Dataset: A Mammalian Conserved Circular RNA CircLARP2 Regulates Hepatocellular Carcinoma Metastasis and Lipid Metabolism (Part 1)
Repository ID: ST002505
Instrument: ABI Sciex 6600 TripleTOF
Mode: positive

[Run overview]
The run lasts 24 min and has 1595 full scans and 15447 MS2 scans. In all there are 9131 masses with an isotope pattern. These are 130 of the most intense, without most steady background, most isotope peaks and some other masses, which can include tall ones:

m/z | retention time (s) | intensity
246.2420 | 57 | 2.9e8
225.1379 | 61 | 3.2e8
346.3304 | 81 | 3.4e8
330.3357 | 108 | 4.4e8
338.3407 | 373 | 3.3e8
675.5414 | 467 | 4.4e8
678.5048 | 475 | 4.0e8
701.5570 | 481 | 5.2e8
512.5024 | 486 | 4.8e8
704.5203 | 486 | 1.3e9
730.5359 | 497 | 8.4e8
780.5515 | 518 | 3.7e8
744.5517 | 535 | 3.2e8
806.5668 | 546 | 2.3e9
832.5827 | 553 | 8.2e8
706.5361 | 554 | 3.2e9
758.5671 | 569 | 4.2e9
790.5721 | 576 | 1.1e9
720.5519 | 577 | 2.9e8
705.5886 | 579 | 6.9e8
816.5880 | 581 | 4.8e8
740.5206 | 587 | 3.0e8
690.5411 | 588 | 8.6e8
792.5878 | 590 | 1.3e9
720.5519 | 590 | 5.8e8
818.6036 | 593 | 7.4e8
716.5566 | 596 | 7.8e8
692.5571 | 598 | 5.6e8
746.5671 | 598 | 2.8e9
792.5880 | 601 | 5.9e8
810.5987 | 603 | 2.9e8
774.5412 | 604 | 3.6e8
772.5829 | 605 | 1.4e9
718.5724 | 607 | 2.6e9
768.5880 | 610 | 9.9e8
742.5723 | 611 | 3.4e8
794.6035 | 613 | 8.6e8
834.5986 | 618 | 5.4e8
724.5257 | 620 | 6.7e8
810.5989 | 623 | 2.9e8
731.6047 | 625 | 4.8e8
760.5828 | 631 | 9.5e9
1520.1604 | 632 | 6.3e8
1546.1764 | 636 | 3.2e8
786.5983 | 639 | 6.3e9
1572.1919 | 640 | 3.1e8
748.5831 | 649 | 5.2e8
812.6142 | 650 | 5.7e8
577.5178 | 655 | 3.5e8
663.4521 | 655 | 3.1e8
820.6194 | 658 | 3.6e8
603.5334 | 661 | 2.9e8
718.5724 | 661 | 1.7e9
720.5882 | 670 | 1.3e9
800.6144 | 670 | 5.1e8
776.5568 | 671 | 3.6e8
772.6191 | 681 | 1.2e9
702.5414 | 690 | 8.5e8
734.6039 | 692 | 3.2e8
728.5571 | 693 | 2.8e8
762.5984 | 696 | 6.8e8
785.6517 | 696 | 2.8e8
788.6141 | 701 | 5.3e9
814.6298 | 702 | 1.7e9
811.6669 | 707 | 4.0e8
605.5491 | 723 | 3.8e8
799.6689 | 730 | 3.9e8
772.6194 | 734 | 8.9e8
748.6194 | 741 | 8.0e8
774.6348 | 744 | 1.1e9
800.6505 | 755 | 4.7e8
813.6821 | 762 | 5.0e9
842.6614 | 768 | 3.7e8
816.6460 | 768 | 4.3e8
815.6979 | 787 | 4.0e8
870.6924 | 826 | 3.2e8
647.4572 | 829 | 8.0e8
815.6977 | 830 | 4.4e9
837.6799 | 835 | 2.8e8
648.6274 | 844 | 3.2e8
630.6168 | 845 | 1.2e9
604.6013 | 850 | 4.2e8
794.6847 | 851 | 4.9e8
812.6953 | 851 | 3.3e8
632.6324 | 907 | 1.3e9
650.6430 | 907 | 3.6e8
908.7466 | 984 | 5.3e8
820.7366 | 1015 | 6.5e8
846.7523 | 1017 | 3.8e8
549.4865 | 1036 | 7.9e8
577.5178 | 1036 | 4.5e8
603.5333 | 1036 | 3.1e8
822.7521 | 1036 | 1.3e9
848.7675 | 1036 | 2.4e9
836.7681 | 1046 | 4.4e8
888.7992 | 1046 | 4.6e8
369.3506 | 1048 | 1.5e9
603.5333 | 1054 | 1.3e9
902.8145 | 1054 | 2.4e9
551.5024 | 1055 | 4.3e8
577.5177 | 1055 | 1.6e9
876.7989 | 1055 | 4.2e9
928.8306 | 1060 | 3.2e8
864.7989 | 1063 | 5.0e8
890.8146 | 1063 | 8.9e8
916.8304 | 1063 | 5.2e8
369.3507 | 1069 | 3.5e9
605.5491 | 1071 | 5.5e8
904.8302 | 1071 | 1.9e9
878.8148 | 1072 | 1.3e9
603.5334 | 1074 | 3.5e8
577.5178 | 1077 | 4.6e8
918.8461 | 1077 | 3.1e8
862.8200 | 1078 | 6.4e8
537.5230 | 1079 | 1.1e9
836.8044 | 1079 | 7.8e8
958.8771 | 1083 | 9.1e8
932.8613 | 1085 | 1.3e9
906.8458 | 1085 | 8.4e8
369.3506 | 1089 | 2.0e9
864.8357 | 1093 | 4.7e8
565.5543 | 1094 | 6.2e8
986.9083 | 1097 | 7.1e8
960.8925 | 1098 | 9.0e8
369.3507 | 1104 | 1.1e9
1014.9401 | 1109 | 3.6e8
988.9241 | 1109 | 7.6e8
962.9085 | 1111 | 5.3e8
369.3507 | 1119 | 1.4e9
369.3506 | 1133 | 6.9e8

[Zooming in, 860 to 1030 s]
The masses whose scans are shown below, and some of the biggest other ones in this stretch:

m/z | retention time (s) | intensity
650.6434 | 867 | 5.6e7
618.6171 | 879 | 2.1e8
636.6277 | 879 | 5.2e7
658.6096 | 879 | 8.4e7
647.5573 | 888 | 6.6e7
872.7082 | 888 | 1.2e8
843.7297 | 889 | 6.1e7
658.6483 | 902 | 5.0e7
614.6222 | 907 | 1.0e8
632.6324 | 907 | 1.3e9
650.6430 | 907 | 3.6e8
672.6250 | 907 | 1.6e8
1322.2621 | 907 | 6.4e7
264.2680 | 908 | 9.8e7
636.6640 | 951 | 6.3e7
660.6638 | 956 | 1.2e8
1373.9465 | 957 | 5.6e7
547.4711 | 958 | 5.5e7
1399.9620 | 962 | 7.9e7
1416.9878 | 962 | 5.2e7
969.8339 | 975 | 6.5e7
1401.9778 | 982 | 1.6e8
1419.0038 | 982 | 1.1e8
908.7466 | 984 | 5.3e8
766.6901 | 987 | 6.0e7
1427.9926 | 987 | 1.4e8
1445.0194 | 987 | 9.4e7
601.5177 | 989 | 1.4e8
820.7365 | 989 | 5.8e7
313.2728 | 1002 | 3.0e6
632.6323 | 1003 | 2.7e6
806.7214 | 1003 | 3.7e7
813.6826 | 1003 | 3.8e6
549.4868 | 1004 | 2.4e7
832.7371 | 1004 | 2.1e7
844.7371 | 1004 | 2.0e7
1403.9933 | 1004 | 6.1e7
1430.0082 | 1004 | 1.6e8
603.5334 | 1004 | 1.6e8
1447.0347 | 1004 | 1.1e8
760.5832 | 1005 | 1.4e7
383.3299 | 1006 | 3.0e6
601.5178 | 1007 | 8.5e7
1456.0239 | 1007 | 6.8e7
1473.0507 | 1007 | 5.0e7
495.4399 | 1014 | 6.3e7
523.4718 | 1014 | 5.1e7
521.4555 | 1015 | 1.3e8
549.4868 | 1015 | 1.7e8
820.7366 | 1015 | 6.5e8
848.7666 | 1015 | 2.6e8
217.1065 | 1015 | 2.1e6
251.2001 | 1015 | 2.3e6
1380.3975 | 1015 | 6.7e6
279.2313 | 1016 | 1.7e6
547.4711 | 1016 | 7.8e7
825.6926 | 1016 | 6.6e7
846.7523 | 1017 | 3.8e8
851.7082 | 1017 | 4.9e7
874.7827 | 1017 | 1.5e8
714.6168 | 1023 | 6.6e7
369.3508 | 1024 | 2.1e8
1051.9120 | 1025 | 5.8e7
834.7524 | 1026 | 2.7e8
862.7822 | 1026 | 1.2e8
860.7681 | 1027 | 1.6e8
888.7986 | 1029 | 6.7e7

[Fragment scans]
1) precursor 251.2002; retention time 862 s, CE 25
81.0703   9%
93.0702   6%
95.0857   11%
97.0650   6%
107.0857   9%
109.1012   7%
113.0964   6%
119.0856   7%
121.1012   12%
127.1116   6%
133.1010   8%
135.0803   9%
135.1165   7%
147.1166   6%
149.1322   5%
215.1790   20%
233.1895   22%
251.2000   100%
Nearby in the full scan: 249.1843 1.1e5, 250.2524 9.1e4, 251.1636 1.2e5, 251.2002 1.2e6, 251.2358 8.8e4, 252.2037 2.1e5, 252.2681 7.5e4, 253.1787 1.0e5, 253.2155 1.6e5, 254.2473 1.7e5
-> Composition C16H27O2+; not identified further.
Fragment ions: 251.2000 C16H27O2+ precursor; 233.1895 C16H25O+ (loss of H2O); 215.1790 C16H23+ (loss of 2 H2O); 149.1322 C11H17+ (loss of C5H10O2); 147.1166 C11H15+ (loss of C5H12O2); 135.1165 C10H15+ (loss of C6H12O2); 135.0803 C9H11O+ (loss of C7H16O); 133.1010 C10H13+ (loss of C6H14O2); 127.1116 C8H15O+ (loss of C8H12O); 121.1012 C9H13+ (loss of C7H14O2); 119.0856 C9H11+ (loss of C7H16O2); 113.0964 C7H13O+ (loss of C9H14O); 109.1012 C8H13+ (loss of C8H14O2); 107.0857 C8H11+ (loss of C8H16O2); 97.0650 C6H9O+ (loss of C10H18O); 95.0857 C7H11+ (loss of C9H16O2); 93.0702 C7H9+ (loss of C9H18O2); 81.0703 C6H9+ (loss of C10H18O2)

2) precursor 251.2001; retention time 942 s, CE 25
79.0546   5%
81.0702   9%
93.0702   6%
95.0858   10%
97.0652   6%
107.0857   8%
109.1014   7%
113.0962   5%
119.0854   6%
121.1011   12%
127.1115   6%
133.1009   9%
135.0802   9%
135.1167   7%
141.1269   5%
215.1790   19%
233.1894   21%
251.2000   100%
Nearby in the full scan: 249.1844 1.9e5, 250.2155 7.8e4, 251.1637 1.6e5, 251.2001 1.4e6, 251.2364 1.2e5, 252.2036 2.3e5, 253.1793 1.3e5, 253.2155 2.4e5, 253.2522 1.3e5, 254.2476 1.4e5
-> Composition C16H27O2+; not identified further.
Fragment ions: 251.2000 C16H27O2+ precursor; 233.1894 C16H25O+ (loss of H2O); 215.1790 C16H23+ (loss of 2 H2O); 141.1269 C9H17O+ (loss of C7H10O); 135.1167 C10H15+ (loss of C6H12O2); 135.0802 C9H11O+ (loss of C7H16O); 133.1009 C10H13+ (loss of C6H14O2); 127.1115 C8H15O+ (loss of C8H12O); 121.1011 C9H13+ (loss of C7H14O2); 119.0854 C9H11+ (loss of C7H16O2); 113.0962 C7H13O+ (loss of C9H14O); 109.1014 C8H13+ (loss of C8H14O2); 107.0857 C8H11+ (loss of C8H16O2); 97.0652 C6H9O+ (loss of C10H18O); 95.0858 C7H11+ (loss of C9H16O2); 93.0702 C7H9+ (loss of C9H18O2); 81.0702 C6H9+ (loss of C10H18O2); 79.0546 C6H7+ (loss of C10H20O2)

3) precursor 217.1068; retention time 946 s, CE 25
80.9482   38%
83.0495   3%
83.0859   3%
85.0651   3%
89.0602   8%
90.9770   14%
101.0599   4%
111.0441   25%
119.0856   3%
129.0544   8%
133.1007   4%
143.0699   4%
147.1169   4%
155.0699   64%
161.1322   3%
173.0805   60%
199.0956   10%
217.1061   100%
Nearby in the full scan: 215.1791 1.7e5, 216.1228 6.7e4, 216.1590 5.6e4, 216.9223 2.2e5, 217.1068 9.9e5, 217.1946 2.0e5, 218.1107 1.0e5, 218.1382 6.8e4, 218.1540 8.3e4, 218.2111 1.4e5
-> C10H17O5+; most likely C10H16O5 as [M+H]+. No structure assigned.
Ranked candidates: Lactone G (AA-DEG), O=C1CCCCC(=O)OCCOCCO1 as [M+H]+: 0.29; bis(2-hydroxyethyl) hexanedioate, O=C(CCCCC(=O)OCCO)OCCO as [M+H-H2O]+: 0.05; none of these: 0.66
Fragment ions: 217.1061 C10H17O5+ precursor; 199.0956 C10H15O4+ (loss of H2O); 173.0805 C8H13O4+ (loss of C2H4O); 155.0699 C8H11O3+ (loss of C2H6O2); 143.0699 C7H11O3+ (loss of C3H6O2); 129.0544 C6H9O3+ (loss of C4H8O2); 119.0856 C9H11+; 111.0441 C6H7O2+ (loss of C4H10O3); 101.0599 C5H9O2+ (loss of C5H8O3); 89.0602 C4H9O2+ (loss of C6H8O3); 85.0651 C5H9O+ (loss of C5H8O4); 83.0859 C6H11+ (loss of C4H6O5); 83.0495 C5H7O+ (loss of C5H10O4)

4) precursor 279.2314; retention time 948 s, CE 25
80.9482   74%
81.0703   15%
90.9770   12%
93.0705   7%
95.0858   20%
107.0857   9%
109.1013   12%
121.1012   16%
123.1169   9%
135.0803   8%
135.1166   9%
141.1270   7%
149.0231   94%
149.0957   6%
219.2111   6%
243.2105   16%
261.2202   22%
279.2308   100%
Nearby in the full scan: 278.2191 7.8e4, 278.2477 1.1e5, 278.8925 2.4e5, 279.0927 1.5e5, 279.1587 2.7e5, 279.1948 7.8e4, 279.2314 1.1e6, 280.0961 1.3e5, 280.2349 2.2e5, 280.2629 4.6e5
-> Composition C18H31O2+; not identified further.

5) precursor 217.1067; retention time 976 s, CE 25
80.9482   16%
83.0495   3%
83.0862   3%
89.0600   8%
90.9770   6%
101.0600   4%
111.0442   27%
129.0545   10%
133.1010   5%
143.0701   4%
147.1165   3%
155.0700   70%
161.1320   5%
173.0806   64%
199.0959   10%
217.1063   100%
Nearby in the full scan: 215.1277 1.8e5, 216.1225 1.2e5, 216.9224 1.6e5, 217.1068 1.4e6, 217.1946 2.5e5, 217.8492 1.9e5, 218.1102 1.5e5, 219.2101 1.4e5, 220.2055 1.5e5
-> Composition C10H17O5+; not identified further.
Fragment ions: 217.1063 C10H17O5+ precursor; 199.0959 C10H15O4+ (loss of H2O); 173.0806 C8H13O4+ (loss of C2H4O); 155.0700 C8H11O3+ (loss of C2H6O2); 143.0701 C7H11O3+ (loss of C3H6O2); 129.0545 C6H9O3+ (loss of C4H8O2); 111.0442 C6H7O2+ (loss of C4H10O3); 101.0600 C5H9O2+ (loss of C5H8O3); 89.0600 C4H9O2+ (loss of C6H8O3); 83.0862 C6H11+ (loss of C4H6O5); 83.0495 C5H7O+ (loss of C5H10O4)

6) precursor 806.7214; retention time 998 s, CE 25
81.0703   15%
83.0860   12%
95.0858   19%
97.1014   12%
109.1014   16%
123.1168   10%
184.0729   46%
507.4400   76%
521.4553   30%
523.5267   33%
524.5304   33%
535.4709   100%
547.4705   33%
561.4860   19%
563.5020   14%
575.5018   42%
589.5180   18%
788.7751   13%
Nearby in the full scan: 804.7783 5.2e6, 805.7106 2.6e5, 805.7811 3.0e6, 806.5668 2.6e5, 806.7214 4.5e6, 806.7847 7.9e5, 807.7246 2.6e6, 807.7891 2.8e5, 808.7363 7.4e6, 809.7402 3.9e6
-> triacylglycerol; TG 47:2; C50H92O6; [M+NH4]+.
Fragment ions: 589.5180 C38H69O4+; 563.5020 C36H67O4+; 535.4709 C34H63O4+; 524.5304 C38H68+•; 521.4553 C33H61O4+; 507.4400 C32H59O4+; 123.1168 C9H15+; 109.1014 C8H13+; 97.1014 C7H13+; 95.0858 C7H11+; 83.0860 C6H11+; 81.0703 C6H9+

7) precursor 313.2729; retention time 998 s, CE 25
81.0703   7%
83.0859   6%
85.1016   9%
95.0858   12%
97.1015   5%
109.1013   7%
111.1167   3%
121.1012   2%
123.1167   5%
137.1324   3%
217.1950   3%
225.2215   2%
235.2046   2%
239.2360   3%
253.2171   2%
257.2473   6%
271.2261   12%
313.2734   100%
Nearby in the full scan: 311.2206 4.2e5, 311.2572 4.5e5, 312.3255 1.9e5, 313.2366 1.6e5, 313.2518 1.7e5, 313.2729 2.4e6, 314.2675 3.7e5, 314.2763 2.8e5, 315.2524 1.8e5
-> Composition C19H37O3+; not identified further. May be an in-source fragment.
Fragment ions: 313.2734 C19H37O3+ precursor; 271.2261 C16H31O3+ (loss of C3H6); 257.2473 C16H33O2+ (loss of C3H4O); 253.2171 C16H29O2+ (loss of C3H8O); 225.2215 C15H29O+ (loss of C4H8O2); 217.1950 C16H25+; 137.1324 C10H17+ (loss of C9H20O3); 123.1167 C9H15+ (loss of C10H22O3); 121.1012 C9H13+; 111.1167 C8H15+; 109.1013 C8H13+; 97.1015 C7H13+; 95.0858 C7H11+; 85.1016 C6H13+; 83.0859 C6H11+; 81.0703 C6H9+

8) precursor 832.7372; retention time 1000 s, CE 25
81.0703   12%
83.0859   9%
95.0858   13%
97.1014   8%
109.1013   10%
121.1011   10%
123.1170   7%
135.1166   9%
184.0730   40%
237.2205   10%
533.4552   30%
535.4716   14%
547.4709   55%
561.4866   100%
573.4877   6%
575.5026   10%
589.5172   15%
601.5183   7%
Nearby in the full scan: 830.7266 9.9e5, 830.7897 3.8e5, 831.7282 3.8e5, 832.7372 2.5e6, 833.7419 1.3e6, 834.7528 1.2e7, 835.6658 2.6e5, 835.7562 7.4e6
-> Lipid: TG 49:3 (C52H94O6, [M+NH4]+).
Fragment ions: 601.5183 C39H69O4+; 575.5026 C37H67O4+; 573.4877 C37H65O4+; 561.4866 C36H65O4+; 547.4709 C35H63O4+; 535.4716 C34H63O4+; 533.4552 C34H61O4+; 237.2205 C16H29O+; 135.1166 C10H15+; 123.1170 C9H15+; 121.1011 C9H13+; 109.1013 C8H13+; 97.1014 C7H13+; 95.0858 C7H11+; 83.0859 C6H11+; 81.0703 C6H9+

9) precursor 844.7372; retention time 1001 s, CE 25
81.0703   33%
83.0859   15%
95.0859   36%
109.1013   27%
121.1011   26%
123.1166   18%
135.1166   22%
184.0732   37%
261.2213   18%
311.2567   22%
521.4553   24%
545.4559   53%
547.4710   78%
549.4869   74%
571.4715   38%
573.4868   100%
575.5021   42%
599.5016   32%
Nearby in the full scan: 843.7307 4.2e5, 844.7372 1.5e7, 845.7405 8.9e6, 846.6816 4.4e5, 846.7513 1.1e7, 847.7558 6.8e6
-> Lipid: TG 50:4 (C53H94O6, [M+NH4]+). Only the total of carbons and double bonds is known.
Fragment ions: 575.5021 C37H67O4+; 573.4868 C37H65O4+; 571.4715 C37H63O4+; 549.4869 C35H65O4+; 547.4710 C35H63O4+; 545.4559 C35H61O4+; 521.4553 C33H61O4+; 261.2213 C18H29O+; 135.1166 C10H15+; 123.1166 C9H15+; 121.1011 C9H13+; 109.1013 C8H13+; 95.0859 C7H11+; 83.0859 C6H11+; 81.0703 C6H9+

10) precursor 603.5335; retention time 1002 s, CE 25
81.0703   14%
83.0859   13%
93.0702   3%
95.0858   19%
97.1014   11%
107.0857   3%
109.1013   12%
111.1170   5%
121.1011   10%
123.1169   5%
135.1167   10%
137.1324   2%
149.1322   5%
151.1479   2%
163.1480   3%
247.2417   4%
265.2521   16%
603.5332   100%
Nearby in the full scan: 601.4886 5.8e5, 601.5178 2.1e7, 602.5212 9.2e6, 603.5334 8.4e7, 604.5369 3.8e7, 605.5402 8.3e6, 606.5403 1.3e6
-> Composition C39H71O4+; not identified further. Class: Glycerolipids.
Fragment ions: 603.5332 C39H71O4+ precursor; 265.2521 C18H33O+; 247.2417 C18H31+; 163.1480 C12H19+; 151.1479 C11H19+; 149.1322 C11H17+; 137.1324 C10H17+; 135.1167 C10H15+; 123.1169 C9H15+; 121.1011 C9H13+; 111.1170 C8H15+; 109.1013 C8H13+; 107.0857 C8H11+; 97.1014 C7H13+; 95.0858 C7H11+; 93.0702 C7H9+; 83.0859 C6H11+; 81.0703 C6H9+

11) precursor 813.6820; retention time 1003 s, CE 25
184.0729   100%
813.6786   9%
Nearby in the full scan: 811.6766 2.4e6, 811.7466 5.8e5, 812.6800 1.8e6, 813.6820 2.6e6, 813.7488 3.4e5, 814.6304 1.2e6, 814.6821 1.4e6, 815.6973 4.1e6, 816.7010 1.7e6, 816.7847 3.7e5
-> Lipid SM 42:2;O2 (C47H93N2O6P, [M+H]+); chains and positions are not fixed.
Fragment ions: 813.6786 C47H94N2O6P+ precursor; 184.0729 C5H15NO4P+

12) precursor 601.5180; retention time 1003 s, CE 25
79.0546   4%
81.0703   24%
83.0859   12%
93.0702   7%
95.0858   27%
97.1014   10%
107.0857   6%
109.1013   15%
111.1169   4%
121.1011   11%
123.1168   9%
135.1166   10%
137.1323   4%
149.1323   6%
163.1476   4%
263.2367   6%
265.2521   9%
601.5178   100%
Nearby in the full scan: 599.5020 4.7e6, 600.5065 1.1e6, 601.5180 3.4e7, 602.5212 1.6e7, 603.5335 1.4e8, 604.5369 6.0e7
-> Composition C39H69O4+; not identified further. Class: Glycerolipids.
Fragment ions: 601.5178 C39H69O4+ precursor; 265.2521 C18H33O+; 263.2367 C18H31O+; 163.1476 C12H19+; 149.1323 C11H17+; 137.1323 C10H17+; 135.1166 C10H15+; 123.1168 C9H15+; 121.1011 C9H13+; 111.1169 C8H15+; 109.1013 C8H13+; 107.0857 C8H11+; 97.1014 C7H13+; 95.0858 C7H11+; 93.0702 C7H9+; 83.0859 C6H11+; 81.0703 C6H9+; 79.0546 C6H7+

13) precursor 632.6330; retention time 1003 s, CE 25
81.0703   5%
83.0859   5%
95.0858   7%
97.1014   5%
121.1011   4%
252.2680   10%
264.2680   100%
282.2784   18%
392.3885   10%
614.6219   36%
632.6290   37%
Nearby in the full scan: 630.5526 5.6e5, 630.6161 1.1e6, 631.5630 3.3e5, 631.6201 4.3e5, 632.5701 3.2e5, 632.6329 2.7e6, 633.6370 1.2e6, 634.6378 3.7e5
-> Composition C42H82NO2+; not identified further. Class: Sphingolipids.
Fragment ions: 632.6290 C42H82NO2+ precursor; 614.6219 C42H80NO+ (loss of H2O); 392.3885 C26H50NO+; 282.2784 C18H36NO+; 264.2680 C18H34N+; 252.2680 C17H34N+; 121.1011 C9H13+; 97.1014 C7H13+; 95.0858 C7H11+; 83.0859 C6H11+; 81.0703 C6H9+

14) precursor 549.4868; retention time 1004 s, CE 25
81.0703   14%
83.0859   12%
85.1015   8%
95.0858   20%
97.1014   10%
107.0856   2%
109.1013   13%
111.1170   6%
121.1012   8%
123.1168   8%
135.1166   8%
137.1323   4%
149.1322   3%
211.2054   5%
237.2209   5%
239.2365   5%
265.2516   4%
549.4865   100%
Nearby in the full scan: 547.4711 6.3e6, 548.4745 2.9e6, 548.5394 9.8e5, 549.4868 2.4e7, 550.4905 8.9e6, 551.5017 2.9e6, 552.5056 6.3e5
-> Composition C35H65O4+; not identified further. Class: Glycerolipids.
Fragment ions: 549.4865 C35H65O4+ precursor; 239.2365 C16H31O+; 237.2209 C16H29O+; 211.2054 C14H27O+; 149.1322 C11H17+; 137.1323 C10H17+; 135.1166 C10H15+; 123.1168 C9H15+; 121.1012 C9H13+; 111.1170 C8H15+; 109.1013 C8H13+; 107.0856 C8H11+; 97.1014 C7H13+; 95.0858 C7H11+; 85.1015 C6H13+; 83.0859 C6H11+; 81.0703 C6H9+

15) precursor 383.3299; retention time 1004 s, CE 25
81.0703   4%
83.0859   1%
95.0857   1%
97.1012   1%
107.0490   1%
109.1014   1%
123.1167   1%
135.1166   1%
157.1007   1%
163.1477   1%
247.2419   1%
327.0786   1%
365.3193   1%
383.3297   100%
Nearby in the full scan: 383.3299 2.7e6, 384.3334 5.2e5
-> Composition C27H43O+; not identified further. Class: Steroids and steroid derivatives.
Fragment ions: 383.3297 C27H43O+ precursor; 365.3193 C27H41+ (loss of H2O); 247.2419 C18H31+ (loss of C9H12O); 163.1477 C12H19+; 157.1007 C12H13+; 135.1166 C10H15+; 123.1167 C9H15+; 109.1014 C8H13+; 107.0490 C7H7O+; 97.1012 C7H13+; 95.0857 C7H11+; 83.0859 C6H11+; 81.0703 C6H9+

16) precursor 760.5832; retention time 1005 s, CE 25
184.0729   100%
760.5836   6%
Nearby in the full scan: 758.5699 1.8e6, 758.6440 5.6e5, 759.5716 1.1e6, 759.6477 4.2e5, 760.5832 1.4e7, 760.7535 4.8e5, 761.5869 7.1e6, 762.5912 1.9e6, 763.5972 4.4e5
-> C42H83NO8P+; most likely C42H82NO8P as [M+H]+. No structure assigned. Class: Glycerophospholipids.
Fragment ions: 760.5836 C42H83NO8P+ precursor; 184.0729 C5H15NO4P+

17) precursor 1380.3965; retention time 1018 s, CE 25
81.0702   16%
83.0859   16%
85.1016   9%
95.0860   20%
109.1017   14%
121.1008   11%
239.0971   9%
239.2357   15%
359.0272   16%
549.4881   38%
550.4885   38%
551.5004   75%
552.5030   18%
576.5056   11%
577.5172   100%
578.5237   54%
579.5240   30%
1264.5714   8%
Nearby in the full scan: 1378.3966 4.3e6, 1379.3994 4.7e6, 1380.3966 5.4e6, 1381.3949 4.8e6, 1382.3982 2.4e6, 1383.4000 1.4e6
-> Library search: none. No formula scored well. Small ions: 121.1008 C9H13+, 109.1017 C8H13+, 95.0860 C7H11+, 85.1016 C6H13+, 83.0859 C6H11+, 81.0702 C6H9+.

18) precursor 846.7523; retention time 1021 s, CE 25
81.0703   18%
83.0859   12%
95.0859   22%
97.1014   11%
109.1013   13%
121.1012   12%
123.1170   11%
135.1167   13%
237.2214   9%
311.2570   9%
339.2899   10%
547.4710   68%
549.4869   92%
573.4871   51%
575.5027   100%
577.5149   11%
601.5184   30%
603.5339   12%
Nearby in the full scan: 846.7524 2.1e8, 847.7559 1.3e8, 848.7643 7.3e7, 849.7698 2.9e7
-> Level 3: TG 50:3 | C53H96O6 | [M+NH4]+.
Fragment ions: 603.5339 C39H71O4+; 601.5184 C39H69O4+; 575.5027 C37H67O4+; 573.4871 C37H65O4+; 549.4869 C35H65O4+; 547.4710 C35H63O4+; 339.2899 C21H39O3+; 237.2214 C16H29O+; 135.1167 C10H15+; 123.1170 C9H15+; 121.1012 C9H13+; 109.1013 C8H13+; 97.1014 C7H13+; 95.0859 C7H11+; 83.0859 C6H11+; 81.0703 C6H9+

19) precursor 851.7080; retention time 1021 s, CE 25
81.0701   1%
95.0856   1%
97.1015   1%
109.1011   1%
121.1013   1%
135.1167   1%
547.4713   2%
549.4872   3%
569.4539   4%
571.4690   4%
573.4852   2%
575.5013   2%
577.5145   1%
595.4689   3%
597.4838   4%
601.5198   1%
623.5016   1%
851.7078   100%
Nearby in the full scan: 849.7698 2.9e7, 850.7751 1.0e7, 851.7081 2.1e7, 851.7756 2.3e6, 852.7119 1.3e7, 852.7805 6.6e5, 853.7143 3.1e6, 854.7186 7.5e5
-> Comes out with scan 18, and together they fit one molecule, C53H96O6, as [M+NH4]+ there and [M+Na]+ here. So this ion is probably C53H96NaO6+.
Fragment ions: 851.7078 C53H96NaO6+ precursor; 623.5016 C39H68NaO4+; 601.5198 C39H69O4+; 597.4838 C37H66NaO4+; 595.4689 C37H64NaO4+; 575.5013 C35H68NaO4+; 573.4852 C35H66NaO4+; 571.4690 C35H64NaO4+; 569.4539 C35H62NaO4+; 135.1167 C10H15+; 121.1013 C9H13+; 109.1011 C8H13+; 97.1015 C7H13+; 95.0856 C7H11+; 81.0701 C6H9+

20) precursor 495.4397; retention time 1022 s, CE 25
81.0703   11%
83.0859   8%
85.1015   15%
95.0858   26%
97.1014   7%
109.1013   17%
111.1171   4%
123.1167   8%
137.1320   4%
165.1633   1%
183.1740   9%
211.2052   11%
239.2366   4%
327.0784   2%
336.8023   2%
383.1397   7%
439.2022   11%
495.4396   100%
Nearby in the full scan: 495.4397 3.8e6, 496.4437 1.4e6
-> Composition C31H59O4+; not identified further. Class: Glycerolipids.
Fragment ions: 495.4396 C31H59O4+ precursor; 239.2366 C16H31O+; 211.2052 C14H27O+; 183.1740 C12H23O+; 165.1633 C12H21+; 137.1320 C10H17+; 123.1167 C9H15+; 111.1171 C8H15+; 109.1013 C8H13+; 97.1014 C7H13+; 95.0858 C7H11+; 85.1015 C6H13+; 83.0859 C6H11+; 81.0703 C6H9+

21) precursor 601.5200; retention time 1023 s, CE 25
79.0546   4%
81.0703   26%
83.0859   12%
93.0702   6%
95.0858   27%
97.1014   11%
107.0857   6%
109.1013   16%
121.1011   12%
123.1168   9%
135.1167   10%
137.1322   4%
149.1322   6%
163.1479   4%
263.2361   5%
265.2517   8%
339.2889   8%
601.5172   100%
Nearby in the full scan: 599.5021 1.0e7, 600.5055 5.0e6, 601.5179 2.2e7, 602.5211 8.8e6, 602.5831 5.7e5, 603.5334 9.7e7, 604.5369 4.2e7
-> C39H69O4+; most likely C39H70O5 as [M+H-H2O]+. No structure assigned. Class: Glycerolipids.
Fragment ions: 601.5172 C39H69O4+ precursor; 339.2889 C21H39O3+; 263.2361 C18H31O+; 163.1479 C12H19+; 149.1322 C11H17+; 137.1322 C10H17+; 135.1167 C10H15+; 123.1168 C9H15+; 121.1011 C9H13+; 109.1013 C8H13+; 107.0857 C8H11+; 97.1014 C7H13+; 95.0858 C7H11+; 93.0702 C7H9+; 83.0859 C6H11+; 81.0703 C6H9+; 79.0546 C6H7+

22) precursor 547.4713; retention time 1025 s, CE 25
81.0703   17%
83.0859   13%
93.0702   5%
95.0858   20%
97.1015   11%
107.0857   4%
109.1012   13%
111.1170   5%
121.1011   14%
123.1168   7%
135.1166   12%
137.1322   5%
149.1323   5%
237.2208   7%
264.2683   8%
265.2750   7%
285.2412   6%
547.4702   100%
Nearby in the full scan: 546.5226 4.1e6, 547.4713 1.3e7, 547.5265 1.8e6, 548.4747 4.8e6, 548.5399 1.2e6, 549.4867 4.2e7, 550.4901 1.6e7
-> Elutes with scan 18, which has this ion among its fragments, so it may be a piece formed before the scan. Without that clue: Composition C35H63O4+; not identified further. Class: Glycerolipids.
Fragment ions: 547.4702 C35H63O4+ precursor; 237.2208 C16H29O+; 149.1323 C11H17+; 137.1322 C10H17+; 135.1166 C10H15+; 123.1168 C9H15+; 121.1011 C9H13+; 111.1170 C8H15+; 109.1012 C8H13+; 107.0857 C8H11+; 97.1015 C7H13+; 95.0858 C7H11+; 93.0702 C7H9+; 83.0859 C6H11+; 81.0703 C6H9+

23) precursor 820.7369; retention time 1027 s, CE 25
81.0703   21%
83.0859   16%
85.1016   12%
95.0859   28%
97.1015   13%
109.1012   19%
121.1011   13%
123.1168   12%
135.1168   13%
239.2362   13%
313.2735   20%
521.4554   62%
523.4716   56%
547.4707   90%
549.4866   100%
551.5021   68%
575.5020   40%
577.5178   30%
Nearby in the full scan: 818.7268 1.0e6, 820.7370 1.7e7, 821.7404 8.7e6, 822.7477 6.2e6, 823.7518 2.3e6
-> Level 3: TG 48:2 | C51H94O6 | [M+NH4]+. Only the total of carbons and double bonds is known.
Fragment ions: 577.5178 C37H69O4+; 575.5020 C37H67O4+; 551.5021 C35H67O4+; 549.4866 C35H65O4+; 547.4707 C35H63O4+; 523.4716 C33H63O4+; 521.4554 C33H61O4+; 313.2735 C19H37O3+; 239.2362 C16H31O+; 135.1168 C10H15+; 123.1168 C9H15+; 121.1011 C9H13+; 109.1012 C8H13+; 97.1015 C7H13+; 95.0859 C7H11+; 85.1016 C6H13+; 83.0859 C6H11+; 81.0703 C6H9+

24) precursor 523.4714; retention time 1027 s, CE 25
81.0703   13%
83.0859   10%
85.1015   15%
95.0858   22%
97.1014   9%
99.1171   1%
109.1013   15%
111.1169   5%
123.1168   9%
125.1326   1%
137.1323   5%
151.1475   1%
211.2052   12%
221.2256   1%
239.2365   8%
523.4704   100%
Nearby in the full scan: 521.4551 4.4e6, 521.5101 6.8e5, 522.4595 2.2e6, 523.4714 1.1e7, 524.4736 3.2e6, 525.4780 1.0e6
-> Elutes with scan 23, whose fragments include this mass, so it may be a piece formed before the scan. From this scan alone: Best ion formula, uncertain: C33H63O4+.
Fragment ions: 523.4704 C33H63O4+ precursor; 239.2365 C16H31O+; 221.2256 C16H29+; 211.2052 C14H27O+; 151.1475 C11H19+; 137.1323 C10H17+; 125.1326 C9H17+; 123.1168 C9H15+; 111.1169 C8H15+; 109.1013 C8H13+; 99.1171 C7H15+; 97.1014 C7H13+; 95.0858 C7H11+; 85.1015 C6H13+; 83.0859 C6H11+; 81.0703 C6H9+

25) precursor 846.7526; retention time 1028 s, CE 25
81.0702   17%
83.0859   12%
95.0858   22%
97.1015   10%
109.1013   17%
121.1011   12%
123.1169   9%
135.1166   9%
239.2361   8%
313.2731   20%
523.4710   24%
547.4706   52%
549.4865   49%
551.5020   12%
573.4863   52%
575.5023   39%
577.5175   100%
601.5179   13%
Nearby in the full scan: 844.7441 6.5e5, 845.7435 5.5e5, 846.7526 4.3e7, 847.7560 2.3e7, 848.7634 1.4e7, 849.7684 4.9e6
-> triacylglycerol; TG 50:3; C53H96O6; [M+NH4]+.
Fragment ions: 601.5179 C39H69O4+; 575.5023 C37H67O4+; 573.4863 C37H65O4+; 551.5020 C35H67O4+; 549.4865 C35H65O4+; 523.4710 C33H63O4+; 313.2731 C19H37O3+; 135.1166 C10H15+; 123.1169 C9H15+; 121.1011 C9H13+; 109.1013 C8H13+; 97.1015 C7H13+; 95.0858 C7H11+; 83.0859 C6H11+; 81.0702 C6H9+

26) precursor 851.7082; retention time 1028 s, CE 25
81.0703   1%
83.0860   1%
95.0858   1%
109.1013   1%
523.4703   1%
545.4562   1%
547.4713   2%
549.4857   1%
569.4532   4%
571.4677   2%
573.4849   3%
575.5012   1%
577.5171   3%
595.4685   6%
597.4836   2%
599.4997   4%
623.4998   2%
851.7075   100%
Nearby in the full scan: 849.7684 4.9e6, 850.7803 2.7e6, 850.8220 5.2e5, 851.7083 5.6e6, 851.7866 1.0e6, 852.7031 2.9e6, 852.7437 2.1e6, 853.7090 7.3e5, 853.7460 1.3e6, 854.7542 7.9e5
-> Appears at about the same time as scan 18, and the two masses fit one molecule, C53H96O6, as [M+NH4]+ there and [M+Na]+ here. So this ion is probably C53H96NaO6+.
Fragment ions: 851.7075 C53H96NaO6+ precursor; 623.4998 C39H68NaO4+; 599.4997 C37H68NaO4+; 595.4685 C37H64NaO4+; 577.5171 C35H70NaO4+; 575.5012 C35H68NaO4+; 573.4849 C35H66NaO4+; 569.4532 C35H62NaO4+; 549.4857 C33H66NaO4+; 545.4562 C35H61O4+; 523.4703 C31H64NaO4+; 109.1013 C8H13+; 95.0858 C7H11+; 83.0860 C6H11+; 81.0703 C6H9+

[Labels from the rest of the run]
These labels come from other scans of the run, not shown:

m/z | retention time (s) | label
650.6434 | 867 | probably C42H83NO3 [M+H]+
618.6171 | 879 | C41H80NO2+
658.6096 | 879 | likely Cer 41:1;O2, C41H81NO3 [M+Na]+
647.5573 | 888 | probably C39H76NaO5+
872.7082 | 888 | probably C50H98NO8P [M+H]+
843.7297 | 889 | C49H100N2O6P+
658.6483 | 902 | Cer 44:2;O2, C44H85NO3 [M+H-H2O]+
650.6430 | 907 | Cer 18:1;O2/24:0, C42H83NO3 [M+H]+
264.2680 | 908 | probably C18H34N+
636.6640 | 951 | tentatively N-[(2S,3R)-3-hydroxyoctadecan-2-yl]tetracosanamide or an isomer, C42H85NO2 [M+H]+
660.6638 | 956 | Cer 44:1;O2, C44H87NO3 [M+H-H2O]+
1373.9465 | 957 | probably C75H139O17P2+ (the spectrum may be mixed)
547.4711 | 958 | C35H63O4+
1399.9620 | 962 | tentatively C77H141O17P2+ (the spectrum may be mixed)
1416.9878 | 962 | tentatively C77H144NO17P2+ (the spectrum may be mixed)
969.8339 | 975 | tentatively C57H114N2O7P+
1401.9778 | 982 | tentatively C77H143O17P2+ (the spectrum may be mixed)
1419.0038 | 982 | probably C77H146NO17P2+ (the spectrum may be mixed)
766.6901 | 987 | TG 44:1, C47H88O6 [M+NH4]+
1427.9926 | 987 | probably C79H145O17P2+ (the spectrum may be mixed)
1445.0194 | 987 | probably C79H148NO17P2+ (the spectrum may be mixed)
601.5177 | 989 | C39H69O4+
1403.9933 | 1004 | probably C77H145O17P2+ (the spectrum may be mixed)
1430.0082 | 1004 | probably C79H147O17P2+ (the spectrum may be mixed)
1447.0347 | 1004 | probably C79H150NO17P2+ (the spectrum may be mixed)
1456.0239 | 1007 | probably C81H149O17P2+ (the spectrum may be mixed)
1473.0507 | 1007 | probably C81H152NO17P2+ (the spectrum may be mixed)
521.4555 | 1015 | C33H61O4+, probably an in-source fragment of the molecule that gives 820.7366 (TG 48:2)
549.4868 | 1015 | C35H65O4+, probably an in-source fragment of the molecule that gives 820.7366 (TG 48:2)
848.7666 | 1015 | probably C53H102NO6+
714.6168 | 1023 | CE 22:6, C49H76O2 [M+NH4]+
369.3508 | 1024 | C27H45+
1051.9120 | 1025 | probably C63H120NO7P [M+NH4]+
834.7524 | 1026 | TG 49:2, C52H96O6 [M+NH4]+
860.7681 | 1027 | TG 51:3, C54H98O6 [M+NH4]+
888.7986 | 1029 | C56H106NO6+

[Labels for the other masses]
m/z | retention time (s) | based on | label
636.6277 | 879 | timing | probably [M+H]+ of the molecule that gives 658.6096 (likely Cer 41:1;O2)
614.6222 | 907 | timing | probably [M+H-2H2O]+ of the molecule that gives 650.6430 (Cer 18:1;O2/24:0)
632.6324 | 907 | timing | probably [M+H-H2O]+ of the molecule that gives 650.6430 (Cer 18:1;O2/24:0)
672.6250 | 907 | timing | probably [M+Na]+ of the molecule that gives 650.6430 (Cer 18:1;O2/24:0)
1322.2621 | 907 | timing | probably [2M+Na]+ of the molecule that gives 650.6430 (Cer 18:1;O2/24:0)
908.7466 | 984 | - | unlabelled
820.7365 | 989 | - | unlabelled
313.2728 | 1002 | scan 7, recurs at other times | C19H37O3+ (perhaps background, or a peak's tail)
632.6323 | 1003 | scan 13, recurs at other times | C42H82NO2+ (perhaps background, or a peak's tail)
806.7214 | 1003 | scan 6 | TG 47:2, C50H92O6 [M+NH4]+
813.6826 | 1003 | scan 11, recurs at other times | SM 42:2;O2, C47H93N2O6P [M+H]+ (perhaps background, or a peak's tail)
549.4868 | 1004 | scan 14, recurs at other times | C35H65O4+ (perhaps background, or a peak's tail)
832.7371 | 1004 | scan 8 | TG 49:3, C52H94O6 [M+NH4]+
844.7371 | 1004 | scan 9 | TG 50:4, C53H94O6 [M+NH4]+
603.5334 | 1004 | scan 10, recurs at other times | C39H71O4+ (perhaps background, or a peak's tail)
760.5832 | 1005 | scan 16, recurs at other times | probably C42H82NO8P [M+H]+ (perhaps background, or a peak's tail)
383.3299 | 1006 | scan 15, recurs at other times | C27H43O+ (perhaps background, or a peak's tail)
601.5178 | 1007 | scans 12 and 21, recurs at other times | probably C39H70O5 [M+H-H2O]+ (perhaps background, or a peak's tail)
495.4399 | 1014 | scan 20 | C31H59O4+
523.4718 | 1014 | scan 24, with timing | C33H63O4+, probably an in-source fragment of the molecule that gives 820.7366 (TG 48:2)
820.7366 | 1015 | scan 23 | TG 48:2, C51H94O6 [M+NH4]+
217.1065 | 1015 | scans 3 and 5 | probably C10H16O5 [M+H]+
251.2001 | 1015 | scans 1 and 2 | C16H27O2+
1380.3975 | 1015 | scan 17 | unlabelled
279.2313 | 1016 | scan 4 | probably C18H31O2+
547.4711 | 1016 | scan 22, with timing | C35H63O4+, probably an in-source fragment of the molecule that gives 820.7366 (TG 48:2)
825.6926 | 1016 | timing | probably [M+Na]+ of the molecule that gives 820.7366 (TG 48:2)
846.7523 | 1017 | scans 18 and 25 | TG 50:3, C53H96O6 [M+NH4]+
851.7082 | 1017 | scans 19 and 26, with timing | probably [M+Na]+ of the molecule that gives 846.7523 (TG 50:3)
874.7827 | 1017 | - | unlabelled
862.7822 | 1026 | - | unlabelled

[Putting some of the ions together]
- At 879 s, 2 masses probably come from one molecule, likely Cer 41:1;O2 (C41H81NO3): 658.6096 [M+Na]+ and 636.6277 [M+H]+.
- At 907 s, 5 masses probably come from one molecule, Cer 18:1;O2/24:0 (C42H83NO3): 650.6430 [M+H]+, 672.6250 [M+Na]+, 632.6324 [M+H-H2O]+, 614.6222 [M+H-2H2O]+ and 1322.2621 [2M+Na]+.
- At 1015 s, 6 masses probably come from one molecule, TG 48:2 (C51H94O6): 820.7366 [M+NH4]+, 825.6926 [M+Na]+, 521.4555 fragment, 523.4718 fragment, 547.4711 fragment and 549.4868 fragment.
- At 1017 s, 2 masses probably come from one molecule, TG 50:3 (C53H96O6): 846.7523 [M+NH4]+ and 851.7082 [M+Na]+.